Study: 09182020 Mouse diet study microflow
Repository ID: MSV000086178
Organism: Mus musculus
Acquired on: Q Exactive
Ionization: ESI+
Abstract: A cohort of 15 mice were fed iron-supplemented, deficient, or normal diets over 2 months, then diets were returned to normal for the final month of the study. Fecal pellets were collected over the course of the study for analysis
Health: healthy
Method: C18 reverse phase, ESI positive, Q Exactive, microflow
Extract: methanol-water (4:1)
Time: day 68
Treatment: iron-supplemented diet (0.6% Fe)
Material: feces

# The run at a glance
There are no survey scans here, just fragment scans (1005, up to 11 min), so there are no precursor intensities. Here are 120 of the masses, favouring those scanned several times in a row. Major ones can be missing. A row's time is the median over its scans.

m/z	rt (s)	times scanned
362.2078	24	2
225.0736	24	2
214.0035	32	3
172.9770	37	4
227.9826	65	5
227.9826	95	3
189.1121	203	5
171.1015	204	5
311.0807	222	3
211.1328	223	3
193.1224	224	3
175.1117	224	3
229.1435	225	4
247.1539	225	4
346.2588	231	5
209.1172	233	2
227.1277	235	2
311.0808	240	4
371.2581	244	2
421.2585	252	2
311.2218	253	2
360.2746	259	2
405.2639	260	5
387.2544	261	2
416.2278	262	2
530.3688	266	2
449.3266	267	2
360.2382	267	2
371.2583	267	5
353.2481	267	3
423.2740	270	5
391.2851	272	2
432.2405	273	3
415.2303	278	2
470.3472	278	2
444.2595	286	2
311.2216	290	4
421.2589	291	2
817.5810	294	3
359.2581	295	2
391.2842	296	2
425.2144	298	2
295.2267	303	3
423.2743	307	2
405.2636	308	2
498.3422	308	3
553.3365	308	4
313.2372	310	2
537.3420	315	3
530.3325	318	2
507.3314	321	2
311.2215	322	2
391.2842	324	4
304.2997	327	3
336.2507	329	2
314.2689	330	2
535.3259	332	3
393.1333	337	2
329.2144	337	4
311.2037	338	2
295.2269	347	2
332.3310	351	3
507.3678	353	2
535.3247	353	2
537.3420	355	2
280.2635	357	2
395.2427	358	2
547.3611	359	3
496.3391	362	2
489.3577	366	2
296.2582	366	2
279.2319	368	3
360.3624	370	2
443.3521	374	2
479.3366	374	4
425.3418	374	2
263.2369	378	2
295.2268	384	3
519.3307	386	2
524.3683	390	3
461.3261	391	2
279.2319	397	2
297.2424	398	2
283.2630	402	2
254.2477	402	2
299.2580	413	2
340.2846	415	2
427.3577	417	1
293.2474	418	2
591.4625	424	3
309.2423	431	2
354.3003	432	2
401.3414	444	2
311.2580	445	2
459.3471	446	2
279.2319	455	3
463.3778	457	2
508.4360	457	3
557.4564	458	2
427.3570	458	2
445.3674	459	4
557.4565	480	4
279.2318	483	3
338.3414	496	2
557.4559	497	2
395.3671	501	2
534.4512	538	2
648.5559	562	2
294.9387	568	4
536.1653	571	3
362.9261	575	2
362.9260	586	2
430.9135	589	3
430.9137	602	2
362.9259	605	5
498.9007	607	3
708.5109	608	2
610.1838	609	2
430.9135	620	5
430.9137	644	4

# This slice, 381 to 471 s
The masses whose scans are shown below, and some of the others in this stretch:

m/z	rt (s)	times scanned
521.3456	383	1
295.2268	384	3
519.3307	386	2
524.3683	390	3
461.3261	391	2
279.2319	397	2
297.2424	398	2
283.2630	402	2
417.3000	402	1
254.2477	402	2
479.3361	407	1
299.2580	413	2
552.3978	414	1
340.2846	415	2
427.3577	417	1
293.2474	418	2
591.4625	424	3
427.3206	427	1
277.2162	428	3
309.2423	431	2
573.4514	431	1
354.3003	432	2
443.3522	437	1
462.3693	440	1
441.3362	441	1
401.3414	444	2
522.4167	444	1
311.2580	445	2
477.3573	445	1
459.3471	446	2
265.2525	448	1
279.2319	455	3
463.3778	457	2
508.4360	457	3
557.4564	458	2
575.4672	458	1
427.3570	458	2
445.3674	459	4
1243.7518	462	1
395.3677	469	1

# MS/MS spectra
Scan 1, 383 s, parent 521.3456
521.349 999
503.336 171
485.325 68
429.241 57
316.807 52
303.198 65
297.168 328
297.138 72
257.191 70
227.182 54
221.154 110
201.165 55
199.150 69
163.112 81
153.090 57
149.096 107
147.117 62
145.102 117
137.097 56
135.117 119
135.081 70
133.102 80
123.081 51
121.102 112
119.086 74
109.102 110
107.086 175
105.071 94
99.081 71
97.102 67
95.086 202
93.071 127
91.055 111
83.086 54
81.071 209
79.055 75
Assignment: Precursor loses H2O to 503.336, 2 H2O to 485.325. By mass alone: 163.112 C11H15O+, 149.096 C10H13O+, 137.097 C9H13O+, 135.081 C9H11O+, 123.081 C8H11O+, 119.086 C9H11+, 109.102 C8H13+, 107.086 C8H11+, 105.071 C8H9+, 93.071 C7H9+.

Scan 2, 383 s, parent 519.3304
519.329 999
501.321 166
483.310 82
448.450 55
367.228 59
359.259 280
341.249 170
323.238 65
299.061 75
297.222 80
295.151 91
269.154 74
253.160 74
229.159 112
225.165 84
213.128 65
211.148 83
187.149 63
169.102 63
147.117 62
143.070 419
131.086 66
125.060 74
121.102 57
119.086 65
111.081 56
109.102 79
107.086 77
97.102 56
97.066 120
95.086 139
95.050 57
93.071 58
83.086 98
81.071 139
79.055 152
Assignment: Precursor loses H2O to 501.321, 2 H2O to 483.310. Candidate ion formulas, none certain: C30H47O7+ 0.78. Assuming C30H47O7+: peaks explained: 501.321 C30H45O6+, 483.310 C30H43O5+, 359.259 C23H35O3+, 341.249 C23H33O2+, 323.238 C23H31O+, 297.222 C21H29O+, 269.154 C18H21O2+, 253.160 C18H21O+, 229.159 C16H21O+, 225.165 C17H21+, 213.128 C15H17O+, 187.149 C14H19+, 169.102 C13H13+, 143.070 C7H11O3+, 131.086 C10H11+, 125.060 C7H9O2+, 119.086 C9H11+, 111.081 C7H11O+, 109.102 C8H13+, 107.086 C8H11+, 97.102 C7H13+, 97.066 C6H9O+, 95.086 C7H11+, 95.050 C6H7O+, 93.071 C7H9+, 83.086 C6H11+, 81.071 C6H9+, 79.055 C6H7+.

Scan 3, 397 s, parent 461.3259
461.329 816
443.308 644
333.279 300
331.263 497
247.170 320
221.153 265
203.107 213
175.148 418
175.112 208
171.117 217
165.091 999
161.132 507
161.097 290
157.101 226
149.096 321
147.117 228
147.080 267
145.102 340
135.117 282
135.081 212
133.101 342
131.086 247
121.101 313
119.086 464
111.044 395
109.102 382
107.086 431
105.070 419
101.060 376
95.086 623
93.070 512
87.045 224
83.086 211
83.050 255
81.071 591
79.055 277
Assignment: Best ion formula, uncertain: C28H45O5+. This scan alone may not settle the call.
Peak assignments: 461.329: C28H45O5+ (precursor); 333.279: C22H37O2+ (C6H8O3 lost); 331.263: C22H35O2+ (C6H10O3 lost); 247.170: C16H23O2+; 221.153: C14H21O2+; 203.107: C13H15O2+; 175.148: C13H19+; 175.112: C12H15O+; 171.117: C13H15+; 165.091: C10H13O2+; 161.132: C12H17+; 161.097: C11H13O+; 157.101: C12H13+; 149.096: C10H13O+; 147.080: C10H11O+; 135.081: C9H11O+; 131.086: C10H11+; 119.086: C9H11+; 111.044: C6H7O2+; 109.102: C8H13+; 107.086: C8H11+; 105.070: C8H9+; 101.060: C5H9O2+; 95.086: C7H11+; 93.070: C7H9+; 87.045: C4H7O2+; 83.086: C6H11+; 83.050: C5H7O+; 81.071: C6H9+; 79.055: C6H7+

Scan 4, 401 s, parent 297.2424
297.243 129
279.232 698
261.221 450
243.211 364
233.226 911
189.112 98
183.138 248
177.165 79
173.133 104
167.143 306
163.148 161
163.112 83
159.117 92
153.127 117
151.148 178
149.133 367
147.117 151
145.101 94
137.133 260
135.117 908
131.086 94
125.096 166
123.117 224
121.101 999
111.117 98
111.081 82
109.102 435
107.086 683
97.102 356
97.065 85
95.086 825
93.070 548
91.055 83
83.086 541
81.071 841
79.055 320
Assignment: The ion is C18H33O3+.
Peak assignments: 297.243: C18H33O3+ (precursor); 279.232: C18H31O2+ (H2O lost); 261.221: C18H29O+ (2 H2O lost); 243.211: C18H27+ (3 H2O lost); 233.226: C17H29+ (CH2O2 + H2O lost); 183.138: C11H19O2+ (C7H14O lost); 177.165: C13H21+ (C5H12O3 lost); 167.143: C11H19O+ (C7H14O2 lost); 163.148: C12H19+ (C6H14O3 lost); 163.112: C11H15O+; 159.117: C12H15+; 153.127: C10H17O+ (C8H16O2 lost); 151.148: C11H19+ (C7H14O3 lost); 149.133: C11H17+ (C7H16O3 lost); 137.133: C10H17+ (C8H16O3 lost); 131.086: C10H11+; 125.096: C8H13O+ (C10H20O2 lost); 123.117: C9H15+ (C9H18O3 lost); 111.117: C8H15+ (C10H18O3 lost); 111.081: C7H11O+ (C11H22O2 lost); 109.102: C8H13+ (C10H20O3 lost); 107.086: C8H11+ (C10H22O3 lost); 97.102: C7H13+; 97.065: C6H9O+; 95.086: C7H11+; 93.070: C7H9+; 91.055: C7H7+; 83.086: C6H11+; 81.071: C6H9+; 79.055: C6H7+

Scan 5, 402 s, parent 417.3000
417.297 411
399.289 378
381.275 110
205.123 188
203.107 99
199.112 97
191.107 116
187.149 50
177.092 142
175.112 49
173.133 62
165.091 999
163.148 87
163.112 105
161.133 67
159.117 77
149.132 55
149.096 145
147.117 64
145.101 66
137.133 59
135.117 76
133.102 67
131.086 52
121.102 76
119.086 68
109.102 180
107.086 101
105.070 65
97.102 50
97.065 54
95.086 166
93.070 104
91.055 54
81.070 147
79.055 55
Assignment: Ion C26H41O4+, likely [M+H]+ of C26H40O4; structure open. Class: Prenol lipids.
Ranked candidates for C26H40O4 [M+H]+: CC(=CCCCCC(C)C(=O)O)CCCC1(C)CCc2c(C)c(O)c(C)c(C)c2O1 (0.08); CC(=CCCC(C)CCCC1(C)CCc2c(C)c(O)c(C)c(C)c2O1)CCC(=O)O (in silico) (0.05); other (0.87)
Peak assignments: 417.297: C26H41O4+ (precursor); 205.123: C13H17O2+; 203.107: C13H15O2+; 199.112: C14H15O+; 191.107: C12H15O2+; 187.149: C14H19+; 177.092: C11H13O2+; 175.112: C12H15O+; 173.133: C13H17+; 165.091: C10H13O2+; 163.148: C12H19+; 163.112: C11H15O+; 161.133: C12H17+; 159.117: C12H15+; 149.132: C11H17+; 149.096: C10H13O+; 137.133: C10H17+; 131.086: C10H11+; 119.086: C9H11+; 109.102: C8H13+; 107.086: C8H11+; 105.070: C8H9+; 97.102: C7H13+; 97.065: C6H9O+; 95.086: C7H11+; 93.070: C7H9+; 91.055: C7H7+; 81.070: C6H9+; 79.055: C6H7+

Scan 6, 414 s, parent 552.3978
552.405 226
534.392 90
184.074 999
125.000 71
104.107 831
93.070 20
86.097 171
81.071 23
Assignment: By mass alone: 104.107 C5H14NO+, 86.097 C5H12N+.

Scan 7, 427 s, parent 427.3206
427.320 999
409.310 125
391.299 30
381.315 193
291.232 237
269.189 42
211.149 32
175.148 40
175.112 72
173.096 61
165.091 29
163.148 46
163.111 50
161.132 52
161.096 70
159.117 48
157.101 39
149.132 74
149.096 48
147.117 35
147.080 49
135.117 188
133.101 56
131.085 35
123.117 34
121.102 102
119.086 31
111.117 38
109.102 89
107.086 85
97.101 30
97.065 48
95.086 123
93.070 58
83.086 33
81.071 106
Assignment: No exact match. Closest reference: Cholest-4,6-Dien-3-One, CC(C)CCCC(C)C1CCC2C3C=CC4=CC(=O)CCC4(C)C3CCC12C ([M+H]+ 383.3308), shifted by +43.9898 (+CO2). Ion C28H43O3+, neutral C28H42O3. Treat the relationship as a lead only.
Peak assignments: 427.320: C28H43O3+ (precursor); 409.310: C28H41O2+ (H2O lost); 291.232: C19H31O2+ (C9H12O lost); 175.112: C12H15O+; 165.091: C10H13O2+; 163.148: C12H19+; 163.111: C11H15O+; 161.096: C11H13O+; 157.101: C12H13+; 149.132: C11H17+; 149.096: C10H13O+; 147.080: C10H11O+; 123.117: C9H15+; 119.086: C9H11+; 109.102: C8H13+; 107.086: C8H11+; 97.101: C7H13+; 97.065: C6H9O+; 95.086: C7H11+; 93.070: C7H9+; 83.086: C6H11+; 81.071: C6H9+

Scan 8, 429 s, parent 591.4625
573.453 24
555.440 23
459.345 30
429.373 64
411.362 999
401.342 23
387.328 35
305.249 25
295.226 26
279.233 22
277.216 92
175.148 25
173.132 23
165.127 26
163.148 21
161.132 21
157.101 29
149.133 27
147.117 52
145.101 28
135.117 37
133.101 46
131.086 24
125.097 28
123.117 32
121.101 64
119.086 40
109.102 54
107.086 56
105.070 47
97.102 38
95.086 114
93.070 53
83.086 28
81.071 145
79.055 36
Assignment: Best ion formula, uncertain: C36H63O6+. Another ion of the same compound would help confirm this.
Peak assignments: 429.373: C29H49O2+ (C7H14O4 lost); 411.362: C29H47O+ (C7H16O5 lost); 277.216: C18H29O2+; 109.102: C8H13+; 107.086: C8H11+; 105.070: C8H9+; 95.086: C7H11+; 93.070: C7H9+; 81.071: C6H9+

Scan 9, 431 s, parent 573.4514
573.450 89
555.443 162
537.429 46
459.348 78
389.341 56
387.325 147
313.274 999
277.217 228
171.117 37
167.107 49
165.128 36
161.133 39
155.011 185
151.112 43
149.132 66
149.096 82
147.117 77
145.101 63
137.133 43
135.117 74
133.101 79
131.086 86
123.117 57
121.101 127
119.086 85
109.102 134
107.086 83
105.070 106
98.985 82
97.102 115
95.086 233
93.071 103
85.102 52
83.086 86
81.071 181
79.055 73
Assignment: The ion is C36H61O5+.
Peak assignments: 573.450: C36H61O5+ (precursor); 555.443: C36H59O4+ (H2O lost); 459.348: C29H47O4+ (C7H14O lost); 389.341: C26H45O2+ (C10H16O3 lost); 313.274: C19H37O3+; 277.217: C18H29O2+; 167.107: C10H15O2+; 151.112: C10H15O+; 149.132: C11H17+; 149.096: C10H13O+; 137.133: C10H17+; 131.086: C10H11+; 123.117: C9H15+; 119.086: C9H11+; 109.102: C8H13+; 107.086: C8H11+; 105.070: C8H9+; 97.102: C7H13+; 95.086: C7H11+; 93.071: C7H9+; 85.102: C6H13+; 83.086: C6H11+; 81.071: C6H9+; 79.055: C6H7+

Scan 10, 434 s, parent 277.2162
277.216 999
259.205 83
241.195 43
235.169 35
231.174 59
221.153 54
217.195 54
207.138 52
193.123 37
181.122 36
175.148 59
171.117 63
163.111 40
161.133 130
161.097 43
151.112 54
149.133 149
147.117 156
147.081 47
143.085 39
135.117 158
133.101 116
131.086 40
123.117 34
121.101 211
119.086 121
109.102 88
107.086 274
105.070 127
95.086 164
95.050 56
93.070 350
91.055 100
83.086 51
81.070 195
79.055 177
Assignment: The ion is C18H29O2+.
Peak assignments: 277.216: C18H29O2+ (precursor); 259.205: C18H27O+ (H2O lost); 235.169: C15H23O2+ (C3H6 lost); 231.174: C16H23O+ (C2H6O lost); 221.153: C14H21O2+ (C4H8 lost); 217.195: C16H25+ (C2H4O2 lost); 207.138: C13H19O2+ (C5H10 lost); 193.123: C12H17O2+ (C6H12 lost); 181.122: C11H17O2+ (C7H12 lost); 175.148: C13H19+ (C5H10O2 lost); 163.111: C11H15O+ (C7H14O lost); 161.133: C12H17+ (C6H12O2 lost); 161.097: C11H13O+ (C7H16O lost); 151.112: C10H15O+ (C8H14O lost); 149.133: C11H17+ (C7H12O2 lost); 147.081: C10H11O+ (C8H18O lost); 143.085: C11H11+; 131.086: C10H11+ (C8H18O2 lost); 123.117: C9H15+ (C9H14O2 lost); 119.086: C9H11+ (C9H18O2 lost); 109.102: C8H13+ (C10H16O2 lost); 107.086: C8H11+ (C10H18O2 lost); 105.070: C8H9+ (C10H20O2 lost); 95.086: C7H11+ (C11H18O2 lost); 95.050: C6H7O+ (C12H22O lost); 93.070: C7H9+ (C11H20O2 lost); 91.055: C7H7+ (C11H22O2 lost); 83.086: C6H11+ (C12H18O2 lost); 81.070: C6H9+ (C12H20O2 lost); 79.055: C6H7+ (C12H22O2 lost)

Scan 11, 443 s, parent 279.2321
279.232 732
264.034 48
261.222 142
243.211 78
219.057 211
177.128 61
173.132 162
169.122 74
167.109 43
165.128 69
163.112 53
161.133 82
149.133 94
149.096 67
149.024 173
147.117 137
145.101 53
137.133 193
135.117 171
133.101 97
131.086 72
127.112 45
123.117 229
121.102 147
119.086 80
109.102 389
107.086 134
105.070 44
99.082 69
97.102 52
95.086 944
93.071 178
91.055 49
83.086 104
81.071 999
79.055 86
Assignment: Tentative: FA 18:3 (C18H30O2, [M+H]+). The chain is known only by its carbons and double bonds. Class: fatty acid.
Peak assignments: 279.232: C18H31O2+ (precursor); 261.222: C18H29O+ (H2O lost); 177.128: C12H17O+ (C6H14O lost); 163.112: C11H15O+ (C7H16O lost); 149.133: C11H17+ (C7H14O2 lost); 137.133: C10H17+ (C8H14O2 lost); 131.086: C10H11+; 123.117: C9H15+ (C9H16O2 lost); 119.086: C9H11+ (C9H20O2 lost); 109.102: C8H13+ (C10H18O2 lost); 107.086: C8H11+ (C10H20O2 lost); 105.070: C8H9+ (C10H22O2 lost); 95.086: C7H11+ (C11H20O2 lost); 93.071: C7H9+ (C11H22O2 lost); 81.071: C6H9+ (C12H22O2 lost); 79.055: C6H7+

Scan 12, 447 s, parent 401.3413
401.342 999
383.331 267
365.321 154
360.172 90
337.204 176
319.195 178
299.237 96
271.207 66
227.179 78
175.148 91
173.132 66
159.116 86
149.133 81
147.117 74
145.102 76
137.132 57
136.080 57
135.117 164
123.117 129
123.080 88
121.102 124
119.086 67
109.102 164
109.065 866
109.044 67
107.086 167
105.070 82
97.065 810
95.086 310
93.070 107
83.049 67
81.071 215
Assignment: The ion is C27H45O2+. Class: Steroids and steroid derivatives.
Peak assignments: 401.342: C27H45O2+ (precursor); 383.331: C27H43O+ (H2O lost); 365.321: C27H41+ (2 H2O lost); 299.237: C21H31O+ (C6H14O lost); 271.207: C19H27O+ (C8H18O lost); 227.179: C17H23+ (C10H22O2 lost); 175.148: C13H19+; 173.132: C13H17+; 159.116: C12H15+; 149.133: C11H17+; 123.117: C9H15+; 123.080: C8H11O+; 119.086: C9H11+; 109.102: C8H13+; 109.065: C7H9O+; 107.086: C8H11+; 105.070: C8H9+; 97.065: C6H9O+; 95.086: C7H11+; 93.070: C7H9+; 83.049: C5H7O+; 81.071: C6H9+

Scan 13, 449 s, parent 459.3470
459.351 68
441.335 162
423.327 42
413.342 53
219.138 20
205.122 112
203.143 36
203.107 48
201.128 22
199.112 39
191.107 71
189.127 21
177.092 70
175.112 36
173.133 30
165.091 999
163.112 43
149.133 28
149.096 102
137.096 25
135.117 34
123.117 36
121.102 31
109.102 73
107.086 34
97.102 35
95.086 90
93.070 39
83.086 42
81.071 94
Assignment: The ion is C29H47O4+. Class: Prenol lipids.
Peak assignments: 459.351: C29H47O4+ (precursor); 423.327: C29H43O2+ (2 H2O lost); 413.342: C28H45O2+ (CH2O2 lost); 205.122: C13H17O2+; 203.107: C13H15O2+; 191.107: C12H15O2+; 177.092: C11H13O2+; 165.091: C10H13O2+; 163.112: C11H15O+; 149.096: C10H13O+; 109.102: C8H13+; 95.086: C7H11+; 83.086: C6H11+; 81.071: C6H9+

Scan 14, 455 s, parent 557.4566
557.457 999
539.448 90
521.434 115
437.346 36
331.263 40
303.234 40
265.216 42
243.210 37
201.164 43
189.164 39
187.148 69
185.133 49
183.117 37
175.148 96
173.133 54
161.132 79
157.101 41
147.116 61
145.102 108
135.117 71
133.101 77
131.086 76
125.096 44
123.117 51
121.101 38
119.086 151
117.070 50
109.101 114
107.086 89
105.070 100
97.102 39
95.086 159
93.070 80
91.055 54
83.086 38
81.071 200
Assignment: This mass peaks at the same time as that of scan 11, and together they fit one molecule, C18H30O2, as [M+H]+ there and [2M+H]+ here. That would make the ion C36H61O4+.
Peak assignments: 557.457: C36H61O4+ (precursor); 539.448: C36H59O3+ (H2O lost); 331.263: C22H35O2+; 265.216: C17H29O2+; 201.164: C15H21+; 189.164: C14H21+; 187.148: C14H19+; 185.133: C14H17+; 183.117: C14H15+; 175.148: C13H19+; 173.133: C13H17+; 161.132: C12H17+; 157.101: C12H13+; 131.086: C10H11+; 125.096: C8H13O+; 123.117: C9H15+; 119.086: C9H11+; 117.070: C9H9+; 109.101: C8H13+; 107.086: C8H11+; 105.070: C8H9+; 97.102: C7H13+; 95.086: C7H11+; 93.070: C7H9+; 91.055: C7H7+; 83.086: C6H11+; 81.071: C6H9+

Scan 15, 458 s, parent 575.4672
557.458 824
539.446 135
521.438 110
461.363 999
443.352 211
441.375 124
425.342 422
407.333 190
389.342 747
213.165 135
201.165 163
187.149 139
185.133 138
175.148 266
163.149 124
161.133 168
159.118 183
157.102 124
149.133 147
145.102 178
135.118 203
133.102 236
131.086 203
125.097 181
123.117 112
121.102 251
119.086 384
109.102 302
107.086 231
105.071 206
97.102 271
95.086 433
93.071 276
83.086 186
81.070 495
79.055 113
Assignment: Best ion formula, uncertain: C36H63O5+. This spectrum alone may not be enough to confirm it.
Peak assignments: 557.458: C36H61O4+ (H2O lost); 539.446: C36H59O3+ (2 H2O lost); 521.438: C36H57O2+ (3 H2O lost); 461.363: C29H49O4+ (C7H14O lost); 443.352: C29H47O3+ (C7H16O2 lost); 441.375: C30H49O2+ (C6H14O3 lost); 389.342: C26H45O2+ (C10H18O3 lost); 213.165: C16H21+; 201.165: C15H21+; 187.149: C14H19+; 185.133: C14H17+; 175.148: C13H19+; 163.149: C12H19+; 161.133: C12H17+; 159.118: C12H15+; 157.102: C12H13+; 149.133: C11H17+; 131.086: C10H11+; 125.097: C8H13O+; 123.117: C9H15+; 119.086: C9H11+; 109.102: C8H13+; 107.086: C8H11+; 105.071: C8H9+; 97.102: C7H13+; 95.086: C7H11+; 93.071: C7H9+; 83.086: C6H11+; 81.070: C6H9+; 79.055: C6H7+

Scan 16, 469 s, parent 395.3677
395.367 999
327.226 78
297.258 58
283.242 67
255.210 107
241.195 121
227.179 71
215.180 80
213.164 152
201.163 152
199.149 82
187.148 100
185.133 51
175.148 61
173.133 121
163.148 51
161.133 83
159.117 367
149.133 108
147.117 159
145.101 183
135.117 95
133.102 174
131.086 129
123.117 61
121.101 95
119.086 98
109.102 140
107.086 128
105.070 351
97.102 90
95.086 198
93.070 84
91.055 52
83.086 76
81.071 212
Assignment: Ion C29H47+, likely [M+H-2H2O]+ of C29H50O2; structure open. Class: Steroids and steroid derivatives.
Peak assignments: 395.367: C29H47+ (precursor); 297.258: C22H33+ (C7H14 lost); 283.242: C21H31+ (C8H16 lost); 241.195: C18H25+ (C11H22 lost); 227.179: C17H23+ (C12H24 lost); 215.180: C16H23+ (C13H24 lost); 213.164: C16H21+ (C13H26 lost); 201.163: C15H21+ (C14H26 lost); 199.149: C15H19+ (C14H28 lost); 187.148: C14H19+; 185.133: C14H17+; 175.148: C13H19+; 173.133: C13H17+; 163.148: C12H19+; 161.133: C12H17+; 159.117: C12H15+; 149.133: C11H17+; 131.086: C10H11+; 123.117: C9H15+; 119.086: C9H11+; 109.102: C8H13+; 107.086: C8H11+; 105.070: C8H9+; 97.102: C7H13+; 95.086: C7H11+; 93.070: C7H9+; 91.055: C7H7+; 83.086: C6H11+; 81.071: C6H9+

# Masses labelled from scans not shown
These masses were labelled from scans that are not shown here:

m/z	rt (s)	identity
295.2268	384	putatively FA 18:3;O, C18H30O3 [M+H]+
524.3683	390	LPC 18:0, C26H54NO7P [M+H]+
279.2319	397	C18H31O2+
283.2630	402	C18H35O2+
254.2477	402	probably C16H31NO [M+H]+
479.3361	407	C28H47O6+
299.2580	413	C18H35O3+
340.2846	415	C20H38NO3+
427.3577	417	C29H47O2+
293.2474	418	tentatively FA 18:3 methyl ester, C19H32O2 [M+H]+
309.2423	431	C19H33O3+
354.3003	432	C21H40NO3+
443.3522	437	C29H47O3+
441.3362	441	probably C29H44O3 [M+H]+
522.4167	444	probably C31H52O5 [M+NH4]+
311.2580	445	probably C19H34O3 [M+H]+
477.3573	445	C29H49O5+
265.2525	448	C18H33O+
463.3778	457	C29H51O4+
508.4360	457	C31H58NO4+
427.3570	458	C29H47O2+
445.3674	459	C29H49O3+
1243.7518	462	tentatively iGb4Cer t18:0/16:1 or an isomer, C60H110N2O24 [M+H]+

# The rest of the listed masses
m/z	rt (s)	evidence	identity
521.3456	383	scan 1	unknown
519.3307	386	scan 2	unknown
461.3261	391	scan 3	tentatively C28H45O5+
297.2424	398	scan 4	C18H33O3+
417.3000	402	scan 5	probably C26H40O4 [M+H]+
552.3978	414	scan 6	unknown
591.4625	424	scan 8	tentatively C36H63O6+
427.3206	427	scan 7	probably C28H42O3 [M+H]+
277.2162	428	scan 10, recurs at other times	C18H29O2+ (perhaps background, or a peak's tail)
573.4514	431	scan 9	C36H61O5+
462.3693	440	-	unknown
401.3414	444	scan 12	C27H45O2+
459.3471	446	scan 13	C29H47O4+
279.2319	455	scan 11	tentatively FA 18:3 or an isomer, C18H30O2 [M+H]+
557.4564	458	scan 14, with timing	probably [2M+H]+ of the molecule that gives 279.2319 (tentatively FA 18:3 or an isomer)
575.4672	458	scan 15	tentatively C36H63O5+
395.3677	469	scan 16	probably C29H50O2 [M+H-2H2O]+

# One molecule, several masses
- At 455 s, 2 masses probably come from one molecule, tentatively FA 18:3 or an isomer (C18H30O2): 279.2319 [M+H]+ and 557.4564 [2M+H]+.